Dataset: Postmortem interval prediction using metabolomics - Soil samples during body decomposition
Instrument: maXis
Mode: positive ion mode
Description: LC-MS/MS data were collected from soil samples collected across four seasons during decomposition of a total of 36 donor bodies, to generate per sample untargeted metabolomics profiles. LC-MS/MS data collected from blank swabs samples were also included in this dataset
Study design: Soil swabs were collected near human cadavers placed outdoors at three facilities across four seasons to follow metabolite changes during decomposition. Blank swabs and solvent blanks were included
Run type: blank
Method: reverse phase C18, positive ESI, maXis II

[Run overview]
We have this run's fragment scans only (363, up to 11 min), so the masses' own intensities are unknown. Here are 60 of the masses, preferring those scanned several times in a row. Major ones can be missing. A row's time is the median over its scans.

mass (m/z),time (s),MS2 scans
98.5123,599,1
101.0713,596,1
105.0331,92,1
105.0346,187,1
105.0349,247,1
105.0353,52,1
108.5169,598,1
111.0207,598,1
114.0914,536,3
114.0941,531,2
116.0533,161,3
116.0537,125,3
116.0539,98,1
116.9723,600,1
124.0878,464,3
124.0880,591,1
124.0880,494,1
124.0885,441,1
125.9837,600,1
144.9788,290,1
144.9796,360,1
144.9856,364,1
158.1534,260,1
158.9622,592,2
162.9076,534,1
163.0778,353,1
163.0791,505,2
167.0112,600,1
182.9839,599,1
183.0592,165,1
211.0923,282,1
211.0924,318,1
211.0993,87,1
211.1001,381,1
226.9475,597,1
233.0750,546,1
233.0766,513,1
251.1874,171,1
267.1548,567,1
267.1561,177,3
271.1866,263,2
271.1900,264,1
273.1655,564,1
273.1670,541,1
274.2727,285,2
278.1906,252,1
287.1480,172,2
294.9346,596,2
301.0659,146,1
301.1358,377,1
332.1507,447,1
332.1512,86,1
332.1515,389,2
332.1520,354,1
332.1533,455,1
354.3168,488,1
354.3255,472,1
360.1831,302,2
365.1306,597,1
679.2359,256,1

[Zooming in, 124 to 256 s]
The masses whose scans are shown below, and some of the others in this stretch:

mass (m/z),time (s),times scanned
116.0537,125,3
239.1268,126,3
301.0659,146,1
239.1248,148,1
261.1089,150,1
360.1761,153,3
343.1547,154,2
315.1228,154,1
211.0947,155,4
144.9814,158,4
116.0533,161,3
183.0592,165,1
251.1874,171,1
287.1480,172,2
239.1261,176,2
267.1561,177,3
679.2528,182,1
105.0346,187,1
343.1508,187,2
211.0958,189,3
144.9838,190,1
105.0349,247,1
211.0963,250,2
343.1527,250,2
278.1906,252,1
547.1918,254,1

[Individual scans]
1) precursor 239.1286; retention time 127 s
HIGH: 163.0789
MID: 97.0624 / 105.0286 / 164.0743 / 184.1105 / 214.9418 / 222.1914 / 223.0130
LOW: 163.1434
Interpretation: Ion formula probably C13H19O4+. This scan alone may not settle the call. Some main peaks are unassigned, so the spectrum may be mixed.

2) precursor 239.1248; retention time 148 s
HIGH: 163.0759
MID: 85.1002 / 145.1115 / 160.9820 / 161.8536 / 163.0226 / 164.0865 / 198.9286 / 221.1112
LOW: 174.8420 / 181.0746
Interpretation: Likely formula C13H18O4 ([M+H]+, ion C13H19O4+). Class: Benzene and substituted derivatives. This scan alone may not settle the call.
Candidates for C13H18O4 [M+H]+, with the chance of each:
- 1-(2-hydroxypropoxy)propan-2-yl benzoate, CC(O)COCC(C)OC(=O)c1ccccc1 (0.29)
- 1-(1-hydroxypropan-2-yloxy)propan-2-yl benzoate, CC(CO)OCC(C)OC(=O)c1ccccc1 (0.06)
- not listed (0.65)
Peak assignments:
- 85.1002 = C6H13+ (loss of C7H6O4)
- 163.0759 = C10H11O2+ (loss of C3H8O2)

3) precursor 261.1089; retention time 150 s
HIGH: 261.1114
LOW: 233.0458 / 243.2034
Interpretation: Ion formula probably C13H18NaO4+. This ion alone may not settle the call.

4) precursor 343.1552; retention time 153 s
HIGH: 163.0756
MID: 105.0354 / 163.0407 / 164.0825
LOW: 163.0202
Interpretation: Likely Di(propylene glycol) dibenzoate, CC(COCC(C)OC(=O)c1ccccc1)OC(=O)c1ccccc1 or a close isomer (C20H22O5, [M+H]+). This scan alone may not settle the call.
Candidates for C20H22O5 [M+H]+, with the chance of each:
- Di(propylene glycol) dibenzoate, CC(COCC(C)OC(=O)c1ccccc1)OC(=O)c1ccccc1 (0.42)
- 2-(2-benzoyloxypropoxy)propyl benzoate, CC(COC(=O)c1ccccc1)OCC(C)OC(=O)c1ccccc1 (0.04)
- not listed (0.54)
Peak assignments:
- 163.0407 = C9H7O3+ (loss of C11H16O2)
- 163.0756 = C10H11O2+ (loss of C10H12O3)

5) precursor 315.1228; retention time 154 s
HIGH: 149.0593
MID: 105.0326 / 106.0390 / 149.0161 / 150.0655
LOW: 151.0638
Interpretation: [M+H]+ of C18H18O5, probably Diethylene glycol dibenzoate, O=C(OCCOCCOC(=O)c1ccccc1)c1ccccc1.
Candidates for C18H18O5 [M+H]+, with the chance of each:
- Diethylene glycol dibenzoate, O=C(OCCOCCOC(=O)c1ccccc1)c1ccccc1 (0.88)
- not listed (0.12)
Peak assignments:
- 105.0326 = C7H5O+ benzoyl
- 149.0593 = C9H9O2+ (loss of C9H10O3)

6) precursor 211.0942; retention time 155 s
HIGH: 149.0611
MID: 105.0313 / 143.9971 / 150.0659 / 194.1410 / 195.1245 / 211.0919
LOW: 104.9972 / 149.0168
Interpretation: [M+H]+ of C11H14O4, probably 2-(2-Hydroxyethoxy)ethyl benzoate, O=C(OCCOCCO)c1ccccc1. Class: Benzene and substituted derivatives. This scan alone may not settle the call.
Candidates for C11H14O4 [M+H]+, with the chance of each:
- 2-(2-Hydroxyethoxy)ethyl benzoate, O=C(OCCOCCO)c1ccccc1 (0.77)
- not listed (0.23)
Peak assignments:
- 149.0611 = C9H9O2+ (loss of C2H6O2)

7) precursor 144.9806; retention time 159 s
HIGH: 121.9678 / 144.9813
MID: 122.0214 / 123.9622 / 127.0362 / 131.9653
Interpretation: Reads as iron adduct ion (FeC3H7NO2+). This scan alone may not settle the call.

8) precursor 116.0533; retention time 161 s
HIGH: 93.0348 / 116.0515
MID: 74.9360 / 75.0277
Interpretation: Ion formula C5H10NS+; adduct and structure open. This scan alone may not settle the call.

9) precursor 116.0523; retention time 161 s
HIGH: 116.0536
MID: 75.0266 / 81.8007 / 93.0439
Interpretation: Ion formula C5H10NS+; adduct and structure open.

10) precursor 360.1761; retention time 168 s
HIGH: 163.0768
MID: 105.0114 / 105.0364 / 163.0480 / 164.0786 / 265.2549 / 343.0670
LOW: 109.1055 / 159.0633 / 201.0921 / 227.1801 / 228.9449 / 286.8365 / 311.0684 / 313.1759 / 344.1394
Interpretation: Ion formula probably C20H26NO5+. This scan alone may not settle the call.
Peak assignments:
- 159.0633 = C7H11O4+
- 163.0768 = C10H11O2+ (loss of C10H15NO3)
- 201.0921 = C13H13O2+ (loss of C7H13NO3)
- 227.1801 = C17H23+ (loss of C3H3NO5)

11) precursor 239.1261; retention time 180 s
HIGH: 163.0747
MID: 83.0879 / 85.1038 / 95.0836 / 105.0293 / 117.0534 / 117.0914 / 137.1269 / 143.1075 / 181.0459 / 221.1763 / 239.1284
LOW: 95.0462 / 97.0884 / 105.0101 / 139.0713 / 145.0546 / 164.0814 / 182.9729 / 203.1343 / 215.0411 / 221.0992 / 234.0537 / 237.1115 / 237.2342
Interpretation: Ion formula probably C13H19O4+.
Candidates for C13H18O4 [M+H]+, with the chance of each:
- 1-(2-hydroxypropoxy)propan-2-yl benzoate, CC(O)COCC(C)OC(=O)c1ccccc1 (0.09)
- 1-(1-hydroxypropan-2-yloxy)propan-2-yl benzoate, CC(CO)OCC(C)OC(=O)c1ccccc1 (0.07)
- not listed (0.84)
Peak assignments:
- 117.0534 = C5H9O3+ (loss of C8H10O)
- 117.0914 = C6H13O2+ (loss of C7H6O2)
- 143.1075 = C8H15O2+ (loss of C5H4O2)
- 163.0747 = C10H11O2+ (loss of C3H8O2)
- 239.1284 = C13H19O4+ precursor

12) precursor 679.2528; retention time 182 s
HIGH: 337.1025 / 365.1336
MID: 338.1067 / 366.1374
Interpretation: Ranked ion formulas (unconfirmed): C33H43O15+ 0.19; C40H39O10+ 0.11. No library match.

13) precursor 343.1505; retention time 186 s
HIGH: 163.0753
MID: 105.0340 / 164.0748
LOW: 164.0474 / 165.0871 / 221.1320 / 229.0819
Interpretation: Tentatively Di(propylene glycol) dibenzoate, CC(COCC(C)OC(=O)c1ccccc1)OC(=O)c1ccccc1 or a related isomer (C20H22O5, [M+H]+). This scan alone may not settle the call.
Candidates for C20H22O5 [M+H]+, with the chance of each:
- Di(propylene glycol) dibenzoate, CC(COCC(C)OC(=O)c1ccccc1)OC(=O)c1ccccc1 (0.47)
- 2-(2-benzoyloxypropoxy)propyl benzoate, CC(COC(=O)c1ccccc1)OCC(C)OC(=O)c1ccccc1 (0.07)
- 3-(3-benzoyloxypropoxy)propyl benzoate, O=C(OCCCOCCCOC(=O)c1ccccc1)c1ccccc1 (0.05)
- not listed (0.41)
Peak assignments:
- 105.0340 = C7H5O+
- 163.0753 = C10H11O2+ (loss of C10H12O3)

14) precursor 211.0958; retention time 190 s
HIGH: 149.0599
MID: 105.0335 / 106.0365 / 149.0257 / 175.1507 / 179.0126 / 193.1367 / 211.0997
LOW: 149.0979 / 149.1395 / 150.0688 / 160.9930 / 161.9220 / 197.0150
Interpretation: [M+H]+ of C11H14O4, probably 2-(2-Hydroxyethoxy)ethyl benzoate, O=C(OCCOCCO)c1ccccc1. Class: Benzene and substituted derivatives. This scan alone may not settle the call.
Candidates for C11H14O4 [M+H]+, with the chance of each:
- 2-(2-Hydroxyethoxy)ethyl benzoate, O=C(OCCOCCO)c1ccccc1 (0.77)
- not listed (0.23)
Peak assignments:
- 105.0335 = C7H5O+ benzoyl
- 149.0599 = C9H9O2+ (loss of C2H6O2)

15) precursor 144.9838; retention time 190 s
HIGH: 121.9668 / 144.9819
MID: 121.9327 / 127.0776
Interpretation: Ion formula probably C5H2N2NaS+. This scan alone may not settle the call.

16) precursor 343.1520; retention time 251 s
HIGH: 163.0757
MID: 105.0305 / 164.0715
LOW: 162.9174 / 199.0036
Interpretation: Tentatively Di(propylene glycol) dibenzoate, CC(COCC(C)OC(=O)c1ccccc1)OC(=O)c1ccccc1 (C20H22O5, [M+H]+). This scan alone may not settle the call.
Candidates for C20H22O5 [M+H]+, with the chance of each:
- Di(propylene glycol) dibenzoate, CC(COCC(C)OC(=O)c1ccccc1)OC(=O)c1ccccc1 (0.56)
- 2-(2-benzoyloxypropoxy)propyl benzoate, CC(COC(=O)c1ccccc1)OCC(C)OC(=O)c1ccccc1 (0.05)
- 3-(2-benzoyloxypropoxy)propyl benzoate, CC(COCCCOC(=O)c1ccccc1)OC(=O)c1ccccc1 (0.03)
- not listed (0.36)
Peak assignments:
- 163.0757 = C10H11O2+ (loss of C10H12O3)

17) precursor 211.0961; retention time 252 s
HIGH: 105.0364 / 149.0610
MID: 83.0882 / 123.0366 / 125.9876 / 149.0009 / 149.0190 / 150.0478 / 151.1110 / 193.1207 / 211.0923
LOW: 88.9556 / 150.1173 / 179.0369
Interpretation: [M+H]+ of C11H14O4, probably 2-(2-Hydroxyethoxy)ethyl benzoate, O=C(OCCOCCO)c1ccccc1. Class: Benzene and substituted derivatives. This scan alone may not settle the call.
Candidates for C11H14O4 [M+H]+, with the chance of each:
- 2-(2-Hydroxyethoxy)ethyl benzoate, O=C(OCCOCCO)c1ccccc1 (0.77)
- not listed (0.23)
Peak assignments:
- 149.0610 = C9H9O2+ (loss of C2H6O2)

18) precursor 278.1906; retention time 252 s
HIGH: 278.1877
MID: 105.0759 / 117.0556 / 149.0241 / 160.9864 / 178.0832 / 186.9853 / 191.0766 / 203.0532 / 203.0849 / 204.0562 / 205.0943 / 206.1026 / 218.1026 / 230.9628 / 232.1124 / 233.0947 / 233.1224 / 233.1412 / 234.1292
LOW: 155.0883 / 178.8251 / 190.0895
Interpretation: Ion formula C20H24N+; adduct and structure open. This scan alone may not settle the call.

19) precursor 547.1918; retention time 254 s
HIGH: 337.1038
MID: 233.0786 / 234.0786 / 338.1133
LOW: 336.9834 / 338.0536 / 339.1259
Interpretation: Ranked ion formulas (unconfirmed): C26H31N2O11+ 0.08. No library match.

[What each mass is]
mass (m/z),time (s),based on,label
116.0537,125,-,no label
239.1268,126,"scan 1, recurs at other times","tentatively C13H19O4+ (the spectrum may be mixed) (perhaps background, or a peak's tail)"
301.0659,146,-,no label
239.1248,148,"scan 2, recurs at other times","probably C13H18O4 [M+H]+ (perhaps background, or a peak's tail)"
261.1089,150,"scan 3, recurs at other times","tentatively C13H18NaO4+ (perhaps background, or a peak's tail)"
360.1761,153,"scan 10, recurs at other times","tentatively C20H26NO5+ (perhaps background, or a peak's tail)"
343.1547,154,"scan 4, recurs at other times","likely Di(propylene glycol) dibenzoate or an isomer, C20H22O5 [M+H]+, usually a lab contaminant (perhaps background, or a peak's tail)"
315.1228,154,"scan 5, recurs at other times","likely Diethylene glycol dibenzoate, C18H18O5 [M+H]+, usually a lab contaminant (perhaps background, or a peak's tail)"
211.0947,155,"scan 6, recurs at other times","likely 2-(2-Hydroxyethoxy)ethyl benzoate, C11H14O4 [M+H]+, usually a lab contaminant (perhaps background, or a peak's tail)"
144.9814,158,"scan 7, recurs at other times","probably an iron adduct ion (perhaps background, or a peak's tail)"
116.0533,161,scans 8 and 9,probably C5H10NS+
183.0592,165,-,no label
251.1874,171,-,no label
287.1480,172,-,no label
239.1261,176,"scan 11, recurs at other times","tentatively C13H19O4+ (perhaps background, or a peak's tail)"
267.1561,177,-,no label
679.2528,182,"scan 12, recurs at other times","no label (perhaps background, or a peak's tail)"
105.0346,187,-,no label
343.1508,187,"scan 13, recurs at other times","tentatively Di(propylene glycol) dibenzoate or an isomer, C20H22O5 [M+H]+, usually a lab contaminant (perhaps background, or a peak's tail)"
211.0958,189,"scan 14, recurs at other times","likely 2-(2-Hydroxyethoxy)ethyl benzoate, C11H14O4 [M+H]+, usually a lab contaminant (perhaps background, or a peak's tail)"
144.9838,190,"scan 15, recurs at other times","tentatively C5H2N2NaS+ (perhaps background, or a peak's tail)"
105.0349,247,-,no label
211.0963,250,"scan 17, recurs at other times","likely 2-(2-Hydroxyethoxy)ethyl benzoate, C11H14O4 [M+H]+, usually a lab contaminant (perhaps background, or a peak's tail)"
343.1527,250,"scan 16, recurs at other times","tentatively Di(propylene glycol) dibenzoate, C20H22O5 [M+H]+, usually a lab contaminant (perhaps background, or a peak's tail)"
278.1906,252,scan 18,probably C20H24N+
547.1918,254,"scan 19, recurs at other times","no label (perhaps background, or a peak's tail)"